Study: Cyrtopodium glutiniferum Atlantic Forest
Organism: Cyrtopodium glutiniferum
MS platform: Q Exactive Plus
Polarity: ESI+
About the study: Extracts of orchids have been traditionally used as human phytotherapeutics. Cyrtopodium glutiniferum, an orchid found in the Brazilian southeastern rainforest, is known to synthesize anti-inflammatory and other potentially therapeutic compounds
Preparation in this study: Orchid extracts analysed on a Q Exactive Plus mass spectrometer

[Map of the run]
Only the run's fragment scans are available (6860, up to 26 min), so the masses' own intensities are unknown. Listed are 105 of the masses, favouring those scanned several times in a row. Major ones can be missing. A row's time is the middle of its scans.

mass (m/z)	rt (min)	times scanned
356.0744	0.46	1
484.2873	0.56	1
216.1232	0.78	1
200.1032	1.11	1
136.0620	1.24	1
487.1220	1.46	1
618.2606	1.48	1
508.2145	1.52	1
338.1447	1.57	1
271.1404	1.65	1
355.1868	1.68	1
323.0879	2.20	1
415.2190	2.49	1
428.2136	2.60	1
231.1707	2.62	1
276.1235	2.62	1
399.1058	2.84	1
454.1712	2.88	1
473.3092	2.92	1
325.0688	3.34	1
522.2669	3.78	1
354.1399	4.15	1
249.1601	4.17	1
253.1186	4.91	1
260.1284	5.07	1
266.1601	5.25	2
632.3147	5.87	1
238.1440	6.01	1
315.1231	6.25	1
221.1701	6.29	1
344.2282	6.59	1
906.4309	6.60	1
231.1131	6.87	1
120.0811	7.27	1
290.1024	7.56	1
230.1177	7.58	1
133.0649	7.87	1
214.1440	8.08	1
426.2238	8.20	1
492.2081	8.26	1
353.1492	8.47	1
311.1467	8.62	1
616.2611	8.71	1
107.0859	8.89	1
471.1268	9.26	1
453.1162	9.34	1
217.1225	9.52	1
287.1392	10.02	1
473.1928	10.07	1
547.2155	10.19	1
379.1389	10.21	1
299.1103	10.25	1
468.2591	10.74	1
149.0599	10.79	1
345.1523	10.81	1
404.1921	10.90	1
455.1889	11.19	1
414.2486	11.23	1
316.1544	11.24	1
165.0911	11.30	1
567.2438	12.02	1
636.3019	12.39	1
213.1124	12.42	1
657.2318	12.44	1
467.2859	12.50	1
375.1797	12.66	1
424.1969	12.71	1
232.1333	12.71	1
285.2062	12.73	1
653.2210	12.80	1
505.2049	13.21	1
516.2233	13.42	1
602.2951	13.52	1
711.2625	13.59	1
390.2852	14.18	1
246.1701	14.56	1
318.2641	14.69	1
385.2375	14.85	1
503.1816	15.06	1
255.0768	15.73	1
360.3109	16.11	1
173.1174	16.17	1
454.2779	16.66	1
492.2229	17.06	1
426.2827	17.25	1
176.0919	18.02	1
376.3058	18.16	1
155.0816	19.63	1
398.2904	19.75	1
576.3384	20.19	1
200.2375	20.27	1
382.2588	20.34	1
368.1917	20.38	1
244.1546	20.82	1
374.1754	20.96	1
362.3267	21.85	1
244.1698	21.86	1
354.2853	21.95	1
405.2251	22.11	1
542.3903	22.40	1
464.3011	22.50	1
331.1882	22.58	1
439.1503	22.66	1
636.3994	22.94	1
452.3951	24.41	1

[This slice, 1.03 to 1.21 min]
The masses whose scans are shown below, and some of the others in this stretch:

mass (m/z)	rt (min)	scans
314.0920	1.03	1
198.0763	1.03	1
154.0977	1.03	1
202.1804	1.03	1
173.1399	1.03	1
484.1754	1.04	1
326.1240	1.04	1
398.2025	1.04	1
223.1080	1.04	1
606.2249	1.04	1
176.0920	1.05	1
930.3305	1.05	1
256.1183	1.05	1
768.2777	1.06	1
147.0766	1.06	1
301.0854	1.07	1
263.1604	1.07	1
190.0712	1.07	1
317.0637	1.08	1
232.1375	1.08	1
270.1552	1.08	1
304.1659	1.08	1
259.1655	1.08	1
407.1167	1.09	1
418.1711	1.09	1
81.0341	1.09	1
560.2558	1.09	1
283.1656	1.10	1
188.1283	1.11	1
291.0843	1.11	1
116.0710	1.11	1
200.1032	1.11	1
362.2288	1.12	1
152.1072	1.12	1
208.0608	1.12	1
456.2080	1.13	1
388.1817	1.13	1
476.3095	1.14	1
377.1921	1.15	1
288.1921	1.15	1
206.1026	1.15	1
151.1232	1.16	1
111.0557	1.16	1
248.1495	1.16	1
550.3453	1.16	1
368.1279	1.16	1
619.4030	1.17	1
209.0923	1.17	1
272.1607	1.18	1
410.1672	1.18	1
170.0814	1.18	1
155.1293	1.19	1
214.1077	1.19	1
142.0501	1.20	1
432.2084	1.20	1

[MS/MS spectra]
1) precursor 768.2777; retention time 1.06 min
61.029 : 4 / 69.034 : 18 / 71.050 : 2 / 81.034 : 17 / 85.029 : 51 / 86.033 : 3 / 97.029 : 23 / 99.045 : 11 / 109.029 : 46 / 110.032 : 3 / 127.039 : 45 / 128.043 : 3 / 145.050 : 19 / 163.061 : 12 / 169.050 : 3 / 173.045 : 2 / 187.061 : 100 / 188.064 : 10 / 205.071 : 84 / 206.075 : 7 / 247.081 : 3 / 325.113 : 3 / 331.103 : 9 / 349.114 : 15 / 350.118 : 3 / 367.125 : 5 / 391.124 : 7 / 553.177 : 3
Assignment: [M+NH4]+ of C28H46O23; a weak lead is CC(=O)OCC1OC(O)C(O)C(OC2OC(CO)C(O)C(OC3OC(CO)C(O)C(OC(C)=O)C3OC3OC(CO)C(O)C(O)C3O)C2O)C1O or something close to it. Confidence 0.51.
Peak formulas, by exact mass:
  69.034 C4H5O+
  81.034 C5H5O+
  85.029 C4H5O2+
  97.029 C5H5O2+
  99.045 C5H7O2+
  109.029 C6H5O2+
  127.039 C6H7O3+
  145.050 C6H9O4+
  163.061 C6H11O5+
  187.061 C8H11O5+
  205.071 C8H13O6+
  331.103 C14H19O9+
  349.114 C14H21O10+
  367.125 C14H23O11+
  391.124 C16H23O11+

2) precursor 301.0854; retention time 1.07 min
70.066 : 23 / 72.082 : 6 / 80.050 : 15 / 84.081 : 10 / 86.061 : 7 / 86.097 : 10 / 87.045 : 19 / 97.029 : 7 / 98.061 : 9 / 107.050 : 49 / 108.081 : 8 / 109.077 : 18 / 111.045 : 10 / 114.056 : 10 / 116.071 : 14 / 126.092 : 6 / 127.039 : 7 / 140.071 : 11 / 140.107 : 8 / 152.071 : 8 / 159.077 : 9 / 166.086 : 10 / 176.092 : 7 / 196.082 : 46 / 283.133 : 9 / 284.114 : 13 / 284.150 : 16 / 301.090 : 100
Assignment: Low-mass fragments fit 140.107 C8H14NO+, 140.071 C7H10NO2+, 127.039 C6H7O3+, 126.092 C7H12NO+, 116.071 C5H10NO2+, 114.056 C5H8NO2+, 111.045 C6H7O2+, 109.077 C6H9N2+, 108.081 C7H10N+, 107.050 C7H7O+, 98.061 C5H8NO+, 97.029 C5H5O2+, 87.045 C4H7O2+, 86.097 C5H12N+, 86.061 C4H8NO+, 84.081 C5H10N+, 80.050 C5H6N+, 72.082 C4H10N+, 70.066 C4H8N+. Commonly read as 86.097 (leucine or isoleucine immonium), 84.081 (lysine or pipecolate immonium), 70.066 (proline immonium), though other structures fit.

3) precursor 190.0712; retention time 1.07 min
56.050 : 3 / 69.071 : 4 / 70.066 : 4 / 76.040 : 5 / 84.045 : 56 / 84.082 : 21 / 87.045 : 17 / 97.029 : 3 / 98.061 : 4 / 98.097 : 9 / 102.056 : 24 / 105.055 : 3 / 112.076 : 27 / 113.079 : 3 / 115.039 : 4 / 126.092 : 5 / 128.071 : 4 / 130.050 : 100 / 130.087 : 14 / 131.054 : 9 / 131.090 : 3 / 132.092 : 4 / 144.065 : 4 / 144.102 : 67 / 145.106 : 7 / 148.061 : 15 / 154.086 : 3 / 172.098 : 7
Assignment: [M+H]+ of C7H11NO5; best candidate, uncertain: N-acetyl-dl-glutamic acid, CC(=O)NC(CCC(=O)O)C(=O)O. Confidence 0.55. Likely class: Carboxylic acids and derivatives.
Ranked candidates for C7H11NO5 [M+H]+:
  0.55 N-acetyl-dl-glutamic acid, CC(=O)NC(CCC(=O)O)C(=O)O
  0.45 not listed
Peak formulas, by exact mass:
  69.071 C5H9+
  70.066 C4H8N+
  76.040 C2H6NO2+
  84.045 C4H6NO+
  84.082 C5H10N+
  87.045 C4H7O2+
  102.056 C4H8NO2+ (C3H4O3 lost)
  112.076 C6H10NO+ (CH2O4 lost)
  115.039 C5H7O3+ (C2H5NO2 lost)
  130.050 C5H8NO3+ (C2H4O2 lost)
  148.061 C5H10NO4+ (C2H2O lost)

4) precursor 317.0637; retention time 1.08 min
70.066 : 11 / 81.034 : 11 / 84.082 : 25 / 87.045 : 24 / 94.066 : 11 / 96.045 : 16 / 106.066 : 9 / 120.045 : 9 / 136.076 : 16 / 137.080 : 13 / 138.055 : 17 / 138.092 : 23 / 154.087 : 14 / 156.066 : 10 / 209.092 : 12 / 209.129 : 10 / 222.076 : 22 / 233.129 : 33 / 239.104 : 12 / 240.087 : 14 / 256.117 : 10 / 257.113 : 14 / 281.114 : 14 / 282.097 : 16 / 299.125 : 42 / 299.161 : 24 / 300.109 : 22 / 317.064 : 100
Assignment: Low-mass fragments fit 156.066 C7H10NO3+, 154.087 C8H12NO2+, 138.092 C8H12NO+, 138.055 C7H8NO2+, 136.076 C8H10NO+, 120.045 C7H6NO+, 106.066 C7H8N+, 96.045 C5H6NO+, 94.066 C6H8N+, 87.045 C4H7O2+, 84.082 C5H10N+, 81.034 C5H5O+. Commonly read as 136.076 (tyrosine immonium), 84.082 (lysine or pipecolate immonium), though other structures fit.

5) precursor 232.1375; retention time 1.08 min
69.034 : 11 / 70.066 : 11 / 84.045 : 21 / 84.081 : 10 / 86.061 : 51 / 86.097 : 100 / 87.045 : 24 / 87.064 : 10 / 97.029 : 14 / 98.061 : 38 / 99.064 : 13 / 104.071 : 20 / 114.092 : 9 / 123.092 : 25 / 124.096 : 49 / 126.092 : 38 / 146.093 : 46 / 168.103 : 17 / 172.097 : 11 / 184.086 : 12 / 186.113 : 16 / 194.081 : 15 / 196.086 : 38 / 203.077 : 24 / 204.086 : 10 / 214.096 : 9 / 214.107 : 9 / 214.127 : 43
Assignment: Tentative composition C10H19N2O4+. What was isolated is the M+1 isotope of that ion. Confidence 0.78.

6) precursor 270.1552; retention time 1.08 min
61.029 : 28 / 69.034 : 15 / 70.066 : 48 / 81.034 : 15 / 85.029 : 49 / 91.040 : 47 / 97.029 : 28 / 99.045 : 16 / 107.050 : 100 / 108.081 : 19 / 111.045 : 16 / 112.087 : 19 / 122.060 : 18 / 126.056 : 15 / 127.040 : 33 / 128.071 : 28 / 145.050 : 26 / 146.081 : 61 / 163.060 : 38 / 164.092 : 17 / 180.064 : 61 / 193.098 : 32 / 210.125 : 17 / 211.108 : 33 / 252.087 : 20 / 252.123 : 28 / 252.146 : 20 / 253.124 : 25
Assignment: Tentative composition C10H24NO7+. Confidence 0.59.
Peak formulas, by exact mass:
  61.029 C2H5O2+
  69.034 C4H5O+
  81.034 C5H5O+
  85.029 C4H5O2+
  91.040 C3H7O3+
  97.029 C5H5O2+
  99.045 C5H7O2+
  107.050 C7H7O+
  111.045 C6H7O2+
  127.040 C6H7O3+
  145.050 C6H9O4+
  164.092 C6H14NO4+
  252.146 C10H22NO6+ (H2O lost)

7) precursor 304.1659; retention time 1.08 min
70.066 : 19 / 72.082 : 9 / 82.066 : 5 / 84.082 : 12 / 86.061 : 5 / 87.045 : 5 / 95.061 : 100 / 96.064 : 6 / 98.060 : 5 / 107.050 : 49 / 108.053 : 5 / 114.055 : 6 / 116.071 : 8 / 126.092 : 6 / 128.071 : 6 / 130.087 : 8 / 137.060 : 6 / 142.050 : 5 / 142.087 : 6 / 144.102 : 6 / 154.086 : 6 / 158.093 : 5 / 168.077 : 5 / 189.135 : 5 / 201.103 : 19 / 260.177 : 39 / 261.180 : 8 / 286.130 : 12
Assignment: Tentative composition C16H22N3O3+. The call may need more than this one scan. Confidence 0.60.
Ranked candidates for C16H21N3O3 [M+H]+:
  0.39 tryptophylvaline, CC(C)C(NC(=O)C(N)Cc1c[nH]c2ccccc12)C(=O)O
  0.61 not listed
Peak formulas, by exact mass:
  70.066 C4H8N+
  72.082 C4H10N+
  82.066 C5H8N+
  84.082 C5H10N+
  86.061 C4H8NO+
  87.045 C4H7O2+
  95.061 C5H7N2+
  98.060 C5H8NO+
  107.050 C7H7O+
  114.055 C5H8NO2+
  116.071 C5H10NO2+
  126.092 C7H12NO+
  128.071 C6H10NO2+
  130.087 C6H12NO2+
  137.060 C8H9O2+
  142.050 C6H8NO3+
  142.087 C7H12NO2+
  144.102 C7H14NO2+
  154.086 C8H12NO2+
  158.093 C6H12N3O2+
  168.077 C7H10N3O2+
  201.103 C12H13N2O+
  260.177 C15H22N3O+ (CO2 lost)

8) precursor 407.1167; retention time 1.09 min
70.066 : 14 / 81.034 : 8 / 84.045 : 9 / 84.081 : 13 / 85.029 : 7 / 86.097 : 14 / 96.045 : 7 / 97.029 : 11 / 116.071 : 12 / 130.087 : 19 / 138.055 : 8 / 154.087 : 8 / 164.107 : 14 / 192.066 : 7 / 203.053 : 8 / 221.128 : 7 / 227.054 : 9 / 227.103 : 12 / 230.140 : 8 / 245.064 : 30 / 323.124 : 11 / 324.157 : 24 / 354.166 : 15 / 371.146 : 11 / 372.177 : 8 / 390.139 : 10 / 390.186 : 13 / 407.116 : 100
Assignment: Neutral losses: C6H10O5 to 245.064, C6H12O6 to 227.054. Low-mass fragments fit 164.107 C10H14NO+, 154.087 C8H12NO2+, 130.087 C6H12NO2+, 116.071 C5H10NO2+, 97.029 C5H5O2+, 96.045 C5H6NO+, 86.097 C5H12N+, 85.029 C4H5O2+, 84.081 C5H10N+, 84.045 C4H6NO+, 81.034 C5H5O+, 70.066 C4H8N+. Commonly read as 86.097 (leucine or isoleucine immonium), 84.081 (lysine or pipecolate immonium), 84.045 (glutamate or glutamine fragment), though other structures fit.

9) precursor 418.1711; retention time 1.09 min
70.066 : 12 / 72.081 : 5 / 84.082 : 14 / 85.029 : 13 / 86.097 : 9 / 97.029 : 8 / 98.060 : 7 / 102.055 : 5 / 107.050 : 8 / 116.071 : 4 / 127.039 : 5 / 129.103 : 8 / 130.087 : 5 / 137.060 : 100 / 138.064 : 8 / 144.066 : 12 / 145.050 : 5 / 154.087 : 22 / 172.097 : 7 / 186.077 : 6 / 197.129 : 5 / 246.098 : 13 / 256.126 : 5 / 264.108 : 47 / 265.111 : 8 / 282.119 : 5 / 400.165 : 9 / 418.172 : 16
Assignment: Ion C18H28NO10+, likely [M+H]+ of C18H27NO10; structure open. Confidence 0.82.
Peak formulas, by exact mass:
  70.066 C4H8N+
  72.081 C4H10N+
  84.082 C5H10N+
  85.029 C4H5O2+
  86.097 C5H12N+
  97.029 C5H5O2+
  98.060 C5H8NO+
  102.055 C4H8NO2+
  107.050 C7H7O+
  116.071 C5H10NO2+
  127.039 C6H7O3+
  130.087 C6H12NO2+
  137.060 C8H9O2+
  144.066 C6H10NO3+
  145.050 C6H9O4+
  154.087 C8H12NO2+
  172.097 C8H14NO3+
  186.077 C8H12NO4+
  246.098 C10H16NO6+
  264.108 C10H18NO7+
  282.119 C10H20NO8+
  418.172 precursor

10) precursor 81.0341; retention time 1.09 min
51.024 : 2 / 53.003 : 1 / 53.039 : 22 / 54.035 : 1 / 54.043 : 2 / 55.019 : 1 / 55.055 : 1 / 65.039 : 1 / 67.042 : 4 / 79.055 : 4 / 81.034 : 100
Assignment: Tentative composition C5H5O+. Confidence 0.75.
Peak formulas, by exact mass:
  51.024 C4H3+ (CH2O lost)
  53.039 C4H5+ (CO lost)
  55.019 C3H3O+ (C2H2 lost)
  81.034 precursor

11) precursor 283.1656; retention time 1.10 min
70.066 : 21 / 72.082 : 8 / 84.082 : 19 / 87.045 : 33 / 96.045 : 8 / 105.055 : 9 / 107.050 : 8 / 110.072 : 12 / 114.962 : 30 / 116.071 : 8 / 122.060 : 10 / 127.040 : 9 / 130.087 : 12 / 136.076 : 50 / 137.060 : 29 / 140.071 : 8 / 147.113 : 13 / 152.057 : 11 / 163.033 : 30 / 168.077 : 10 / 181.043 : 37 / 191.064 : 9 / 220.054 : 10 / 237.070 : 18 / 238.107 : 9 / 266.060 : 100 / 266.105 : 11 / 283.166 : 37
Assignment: Tentative composition C14H23N2O4+. This scan alone may not settle the call.

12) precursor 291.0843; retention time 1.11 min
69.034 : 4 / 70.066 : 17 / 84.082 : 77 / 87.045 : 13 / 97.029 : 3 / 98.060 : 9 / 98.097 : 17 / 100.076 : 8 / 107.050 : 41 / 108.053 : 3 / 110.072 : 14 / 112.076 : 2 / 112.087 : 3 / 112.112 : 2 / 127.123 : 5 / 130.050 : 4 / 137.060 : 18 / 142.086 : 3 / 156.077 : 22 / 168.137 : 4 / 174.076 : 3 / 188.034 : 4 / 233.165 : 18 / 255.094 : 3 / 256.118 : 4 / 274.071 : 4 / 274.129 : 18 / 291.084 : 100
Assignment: Low-mass fragments fit 156.077 C6H10N3O2+, 127.123 C7H15N2+, 110.072 C5H8N3+, 107.050 C7H7O+, 100.076 C5H10NO+, 98.097 C6H12N+, 98.060 C5H8NO+, 87.045 C4H7O2+, 84.082 C5H10N+, 70.066 C4H8N+, 69.034 C4H5O+. Commonly read as 110.072 (histidine immonium), 84.082 (lysine or pipecolate immonium), 70.066 (proline immonium), though other structures fit.

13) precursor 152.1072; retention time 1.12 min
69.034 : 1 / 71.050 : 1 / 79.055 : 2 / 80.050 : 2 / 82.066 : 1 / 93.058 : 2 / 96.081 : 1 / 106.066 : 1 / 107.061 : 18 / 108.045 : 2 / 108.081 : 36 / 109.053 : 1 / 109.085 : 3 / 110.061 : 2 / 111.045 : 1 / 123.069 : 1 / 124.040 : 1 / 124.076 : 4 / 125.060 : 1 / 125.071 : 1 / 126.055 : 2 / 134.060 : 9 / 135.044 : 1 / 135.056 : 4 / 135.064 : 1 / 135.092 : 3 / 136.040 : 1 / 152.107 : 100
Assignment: Ion C9H14NO+, likely [M+H]+ of C9H13NO; structure open. Confidence 0.81.
Peak formulas, by exact mass:
  79.055 C6H7+ (C3H7NO lost)
  80.050 C5H6N+ (C4H8O lost)
  108.045 C6H6NO+ (C3H8 lost)
  108.081 C7H10N+ (C2H4O lost)
  110.061 C6H8NO+ (C3H6 lost)
  124.076 C7H10NO+ (C2H4 lost)
  152.107 precursor

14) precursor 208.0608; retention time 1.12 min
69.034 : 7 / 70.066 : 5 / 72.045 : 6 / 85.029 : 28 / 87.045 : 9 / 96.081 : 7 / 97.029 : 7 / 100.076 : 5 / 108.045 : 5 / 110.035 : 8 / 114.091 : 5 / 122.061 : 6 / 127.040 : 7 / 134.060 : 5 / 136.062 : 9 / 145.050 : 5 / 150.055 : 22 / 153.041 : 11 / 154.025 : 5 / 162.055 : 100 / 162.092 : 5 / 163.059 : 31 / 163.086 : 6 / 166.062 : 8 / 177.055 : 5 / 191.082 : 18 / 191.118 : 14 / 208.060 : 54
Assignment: Ion C10H10NO4+, likely [M+H]+ of C10H9NO4; structure open. Confidence 0.80.
Peak formulas, by exact mass:
  69.034 C4H5O+
  72.045 C3H6NO+
  85.029 C4H5O2+
  87.045 C4H7O2+
  97.029 C5H5O2+
  108.045 C6H6NO+
  122.061 C7H8NO+ (C3H2O3 lost)
  127.040 C6H7O3+ (C4H3NO lost)
  134.060 C8H8NO+ (C2H2O3 lost)
  150.055 C8H8NO2+ (C2H2O2 lost)
  162.055 C9H8NO2+ (CH2O2 lost)
  208.060 precursor

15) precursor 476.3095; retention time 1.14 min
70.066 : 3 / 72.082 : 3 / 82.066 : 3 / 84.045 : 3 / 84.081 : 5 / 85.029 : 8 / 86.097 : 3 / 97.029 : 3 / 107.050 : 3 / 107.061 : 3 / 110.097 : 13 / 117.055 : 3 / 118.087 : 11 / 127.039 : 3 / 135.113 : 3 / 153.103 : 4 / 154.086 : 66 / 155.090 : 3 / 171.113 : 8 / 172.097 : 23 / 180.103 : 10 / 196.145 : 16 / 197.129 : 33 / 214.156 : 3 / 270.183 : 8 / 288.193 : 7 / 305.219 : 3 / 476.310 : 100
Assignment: Low-mass fragments fit 171.113 C8H15N2O2+, 154.086 C8H12NO2+, 153.103 C8H13N2O+, 118.087 C5H12NO2+, 110.097 C7H12N+, 85.029 C4H5O2+, 84.081 C5H10N+.

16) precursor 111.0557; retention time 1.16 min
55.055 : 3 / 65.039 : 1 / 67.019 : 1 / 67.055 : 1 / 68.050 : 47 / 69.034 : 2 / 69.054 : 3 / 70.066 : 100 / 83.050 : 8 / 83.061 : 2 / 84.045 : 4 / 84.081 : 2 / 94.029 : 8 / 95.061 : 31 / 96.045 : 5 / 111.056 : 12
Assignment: Ion C5H7N2O+, likely [M+H]+ of C5H6N2O; structure open. Much of the strong signal is not assigned to this ion.

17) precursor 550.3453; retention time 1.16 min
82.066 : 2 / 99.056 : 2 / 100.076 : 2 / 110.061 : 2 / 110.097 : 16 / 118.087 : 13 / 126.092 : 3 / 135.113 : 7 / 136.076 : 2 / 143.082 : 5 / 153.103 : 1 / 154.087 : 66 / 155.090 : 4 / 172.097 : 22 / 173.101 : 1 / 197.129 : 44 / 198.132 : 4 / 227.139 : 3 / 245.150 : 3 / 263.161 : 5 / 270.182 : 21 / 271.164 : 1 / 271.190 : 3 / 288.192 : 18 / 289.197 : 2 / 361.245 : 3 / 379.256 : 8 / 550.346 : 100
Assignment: Low-mass fragments fit 172.097 C8H14NO3+, 154.087 C8H12NO2+, 143.082 C6H11N2O2+, 135.113 C5H15N2O2+, 118.087 C5H12NO2+, 110.097 C7H12N+. Formula candidates: C24H48N5O9+, score 0.24.

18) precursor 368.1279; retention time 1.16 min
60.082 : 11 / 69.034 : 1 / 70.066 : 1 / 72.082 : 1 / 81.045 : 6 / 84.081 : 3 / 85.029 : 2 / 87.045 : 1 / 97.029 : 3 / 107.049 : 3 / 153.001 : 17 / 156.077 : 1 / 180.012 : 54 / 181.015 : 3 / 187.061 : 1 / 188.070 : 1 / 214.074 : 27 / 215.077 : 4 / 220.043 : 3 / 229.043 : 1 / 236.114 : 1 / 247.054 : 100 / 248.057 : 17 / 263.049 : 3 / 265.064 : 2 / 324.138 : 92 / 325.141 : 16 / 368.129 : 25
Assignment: Neutral losses: CO2 to 324.138. Formula candidates: C16H22N3O5S+, score 0.76. Top candidate: [M+H]+ of C16H21N3O5S. Under C16H22N3O5S+: peaks explained: 324.138 C15H22N3O3S+, 247.054 C12H11N2O2S+, 180.012 C8H6NO2S+, 153.001 C7H5O2S+, 81.045 C4H5N2+, 60.082 C3H10N+.

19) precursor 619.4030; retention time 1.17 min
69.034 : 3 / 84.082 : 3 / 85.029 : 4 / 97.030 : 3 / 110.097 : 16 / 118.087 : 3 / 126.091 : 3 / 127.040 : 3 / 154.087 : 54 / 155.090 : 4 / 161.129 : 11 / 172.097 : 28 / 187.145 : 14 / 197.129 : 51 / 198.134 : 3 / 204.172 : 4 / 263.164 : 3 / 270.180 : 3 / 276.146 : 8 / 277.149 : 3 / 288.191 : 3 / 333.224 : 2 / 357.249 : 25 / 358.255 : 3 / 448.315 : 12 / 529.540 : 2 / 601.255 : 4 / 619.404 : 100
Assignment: Low-mass fragments fit 161.129 C7H17N2O2+, 154.087 C8H12NO2+, 127.040 C6H7O3+, 110.097 C7H12N+, 85.029 C4H5O2+.

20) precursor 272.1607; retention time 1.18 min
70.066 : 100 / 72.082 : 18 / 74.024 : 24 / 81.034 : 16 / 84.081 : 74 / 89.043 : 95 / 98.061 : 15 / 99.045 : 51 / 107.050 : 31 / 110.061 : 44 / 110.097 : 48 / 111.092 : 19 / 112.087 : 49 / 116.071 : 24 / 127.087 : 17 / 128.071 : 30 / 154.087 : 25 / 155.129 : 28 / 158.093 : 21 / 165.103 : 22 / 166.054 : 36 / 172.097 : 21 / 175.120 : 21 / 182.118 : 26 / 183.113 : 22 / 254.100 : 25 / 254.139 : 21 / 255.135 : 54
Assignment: Neutral losses: NH3 to 255.135. Low-mass fragments fit 165.103 C9H13N2O+, 158.093 C6H12N3O2+, 155.129 C7H15N4+, 154.087 C8H12NO2+, 128.071 C6H10NO2+, 127.087 C6H11N2O+, 116.071 C5H10NO2+, 112.087 C5H10N3+, 111.092 C6H11N2+, 110.097 C7H12N+, 110.061 C6H8NO+, 107.050 C7H7O+, 99.045 C5H7O2+, 98.061 C5H8NO+, 84.081 C5H10N+, 81.034 C5H5O+, 74.024 C2H4NO2+, 72.082 C4H10N+, 70.066 C4H8N+. Commonly read as 84.081 (lysine or pipecolate immonium), 70.066 (proline immonium), though other structures fit.

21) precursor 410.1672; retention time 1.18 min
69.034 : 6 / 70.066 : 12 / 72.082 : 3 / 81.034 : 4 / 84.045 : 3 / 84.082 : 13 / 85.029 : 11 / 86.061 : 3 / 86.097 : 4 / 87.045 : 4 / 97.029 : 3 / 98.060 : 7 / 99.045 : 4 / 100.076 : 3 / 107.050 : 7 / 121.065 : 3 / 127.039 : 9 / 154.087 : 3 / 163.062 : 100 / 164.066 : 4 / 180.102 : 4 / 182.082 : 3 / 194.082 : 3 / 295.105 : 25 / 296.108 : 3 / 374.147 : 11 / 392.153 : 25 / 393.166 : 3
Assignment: Ion C17H24N5O7+, likely [M+H]+ of C17H23N5O7; structure open. Confidence 0.80.
Ranked candidates for C17H23N5O7 [M+H]+:
  0.47 Queuosine, N=c1nc(O)c2c(CNC3C=CC(O)C3O)cn(C3OC(CO)C(O)C3O)c2[nH]1
  0.53 not listed
Peak formulas, by exact mass:
  69.034 C4H5O+
  70.066 C4H8N+
  84.082 C5H10N+
  85.029 C4H5O2+
  98.060 C5H8NO+
  107.050 C7H7O+
  127.039 C6H7O3+
  163.062 C7H7N4O+
  295.105 C12H15N4O5+
  374.147 C17H20N5O5+ (2 H2O lost)

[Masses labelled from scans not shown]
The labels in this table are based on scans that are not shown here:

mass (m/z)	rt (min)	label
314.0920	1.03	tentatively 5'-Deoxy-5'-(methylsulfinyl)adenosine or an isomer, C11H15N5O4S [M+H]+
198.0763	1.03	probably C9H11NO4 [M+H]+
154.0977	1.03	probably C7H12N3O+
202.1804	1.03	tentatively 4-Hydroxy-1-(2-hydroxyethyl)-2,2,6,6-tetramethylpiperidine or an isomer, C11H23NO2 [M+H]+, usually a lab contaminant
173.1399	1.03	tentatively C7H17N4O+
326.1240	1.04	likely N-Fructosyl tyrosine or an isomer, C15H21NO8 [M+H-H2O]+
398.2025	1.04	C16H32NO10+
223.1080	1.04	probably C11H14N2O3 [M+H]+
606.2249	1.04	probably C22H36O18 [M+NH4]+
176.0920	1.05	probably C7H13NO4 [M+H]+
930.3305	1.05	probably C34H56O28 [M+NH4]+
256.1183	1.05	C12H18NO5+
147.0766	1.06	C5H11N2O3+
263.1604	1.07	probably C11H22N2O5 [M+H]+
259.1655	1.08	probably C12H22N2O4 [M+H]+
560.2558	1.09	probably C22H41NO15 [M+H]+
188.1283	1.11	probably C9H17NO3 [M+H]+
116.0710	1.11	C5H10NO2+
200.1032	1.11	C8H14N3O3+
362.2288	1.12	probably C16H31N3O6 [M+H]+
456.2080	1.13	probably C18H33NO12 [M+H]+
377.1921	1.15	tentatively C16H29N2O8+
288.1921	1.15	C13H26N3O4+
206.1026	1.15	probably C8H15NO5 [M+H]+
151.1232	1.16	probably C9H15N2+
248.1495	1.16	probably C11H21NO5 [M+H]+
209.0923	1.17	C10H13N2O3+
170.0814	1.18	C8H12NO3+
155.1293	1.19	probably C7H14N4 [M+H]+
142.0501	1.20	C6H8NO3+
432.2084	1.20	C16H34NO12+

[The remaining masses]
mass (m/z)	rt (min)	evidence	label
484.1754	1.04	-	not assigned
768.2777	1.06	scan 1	tentatively CC(=O)OCC1OC(O)C(O)C(OC2OC(CO)C(O)C(OC3OC(CO)C(O)C(OC(C)=O)C3OC3OC(CO)C(O)C(O)C3O)C2O)C1O or an isomer, C28H46O23 [M+NH4]+
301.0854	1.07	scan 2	not assigned
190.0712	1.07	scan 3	tentatively N-acetyl-dl-glutamic acid, C7H11NO5 [M+H]+
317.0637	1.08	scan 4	not assigned
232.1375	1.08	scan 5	perhaps an isotope peak of C10H19N2O4+
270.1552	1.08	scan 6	tentatively C10H24NO7+
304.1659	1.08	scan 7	tentatively C16H22N3O3+
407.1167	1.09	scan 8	not assigned
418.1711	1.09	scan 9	probably C18H27NO10 [M+H]+
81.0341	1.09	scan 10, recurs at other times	tentatively C5H5O+ (perhaps background, or a peak's tail)
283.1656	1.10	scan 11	tentatively C14H23N2O4+
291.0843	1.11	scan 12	not assigned
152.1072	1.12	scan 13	probably C9H13NO [M+H]+
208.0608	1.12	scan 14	probably C10H9NO4 [M+H]+
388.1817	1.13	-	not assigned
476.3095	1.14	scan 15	not assigned
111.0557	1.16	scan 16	probably C5H6N2O [M+H]+ (the spectrum may be mixed)
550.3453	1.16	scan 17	not assigned
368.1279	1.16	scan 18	not assigned
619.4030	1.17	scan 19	not assigned
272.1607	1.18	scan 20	not assigned
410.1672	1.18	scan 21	probably C17H23N5O7 [M+H]+
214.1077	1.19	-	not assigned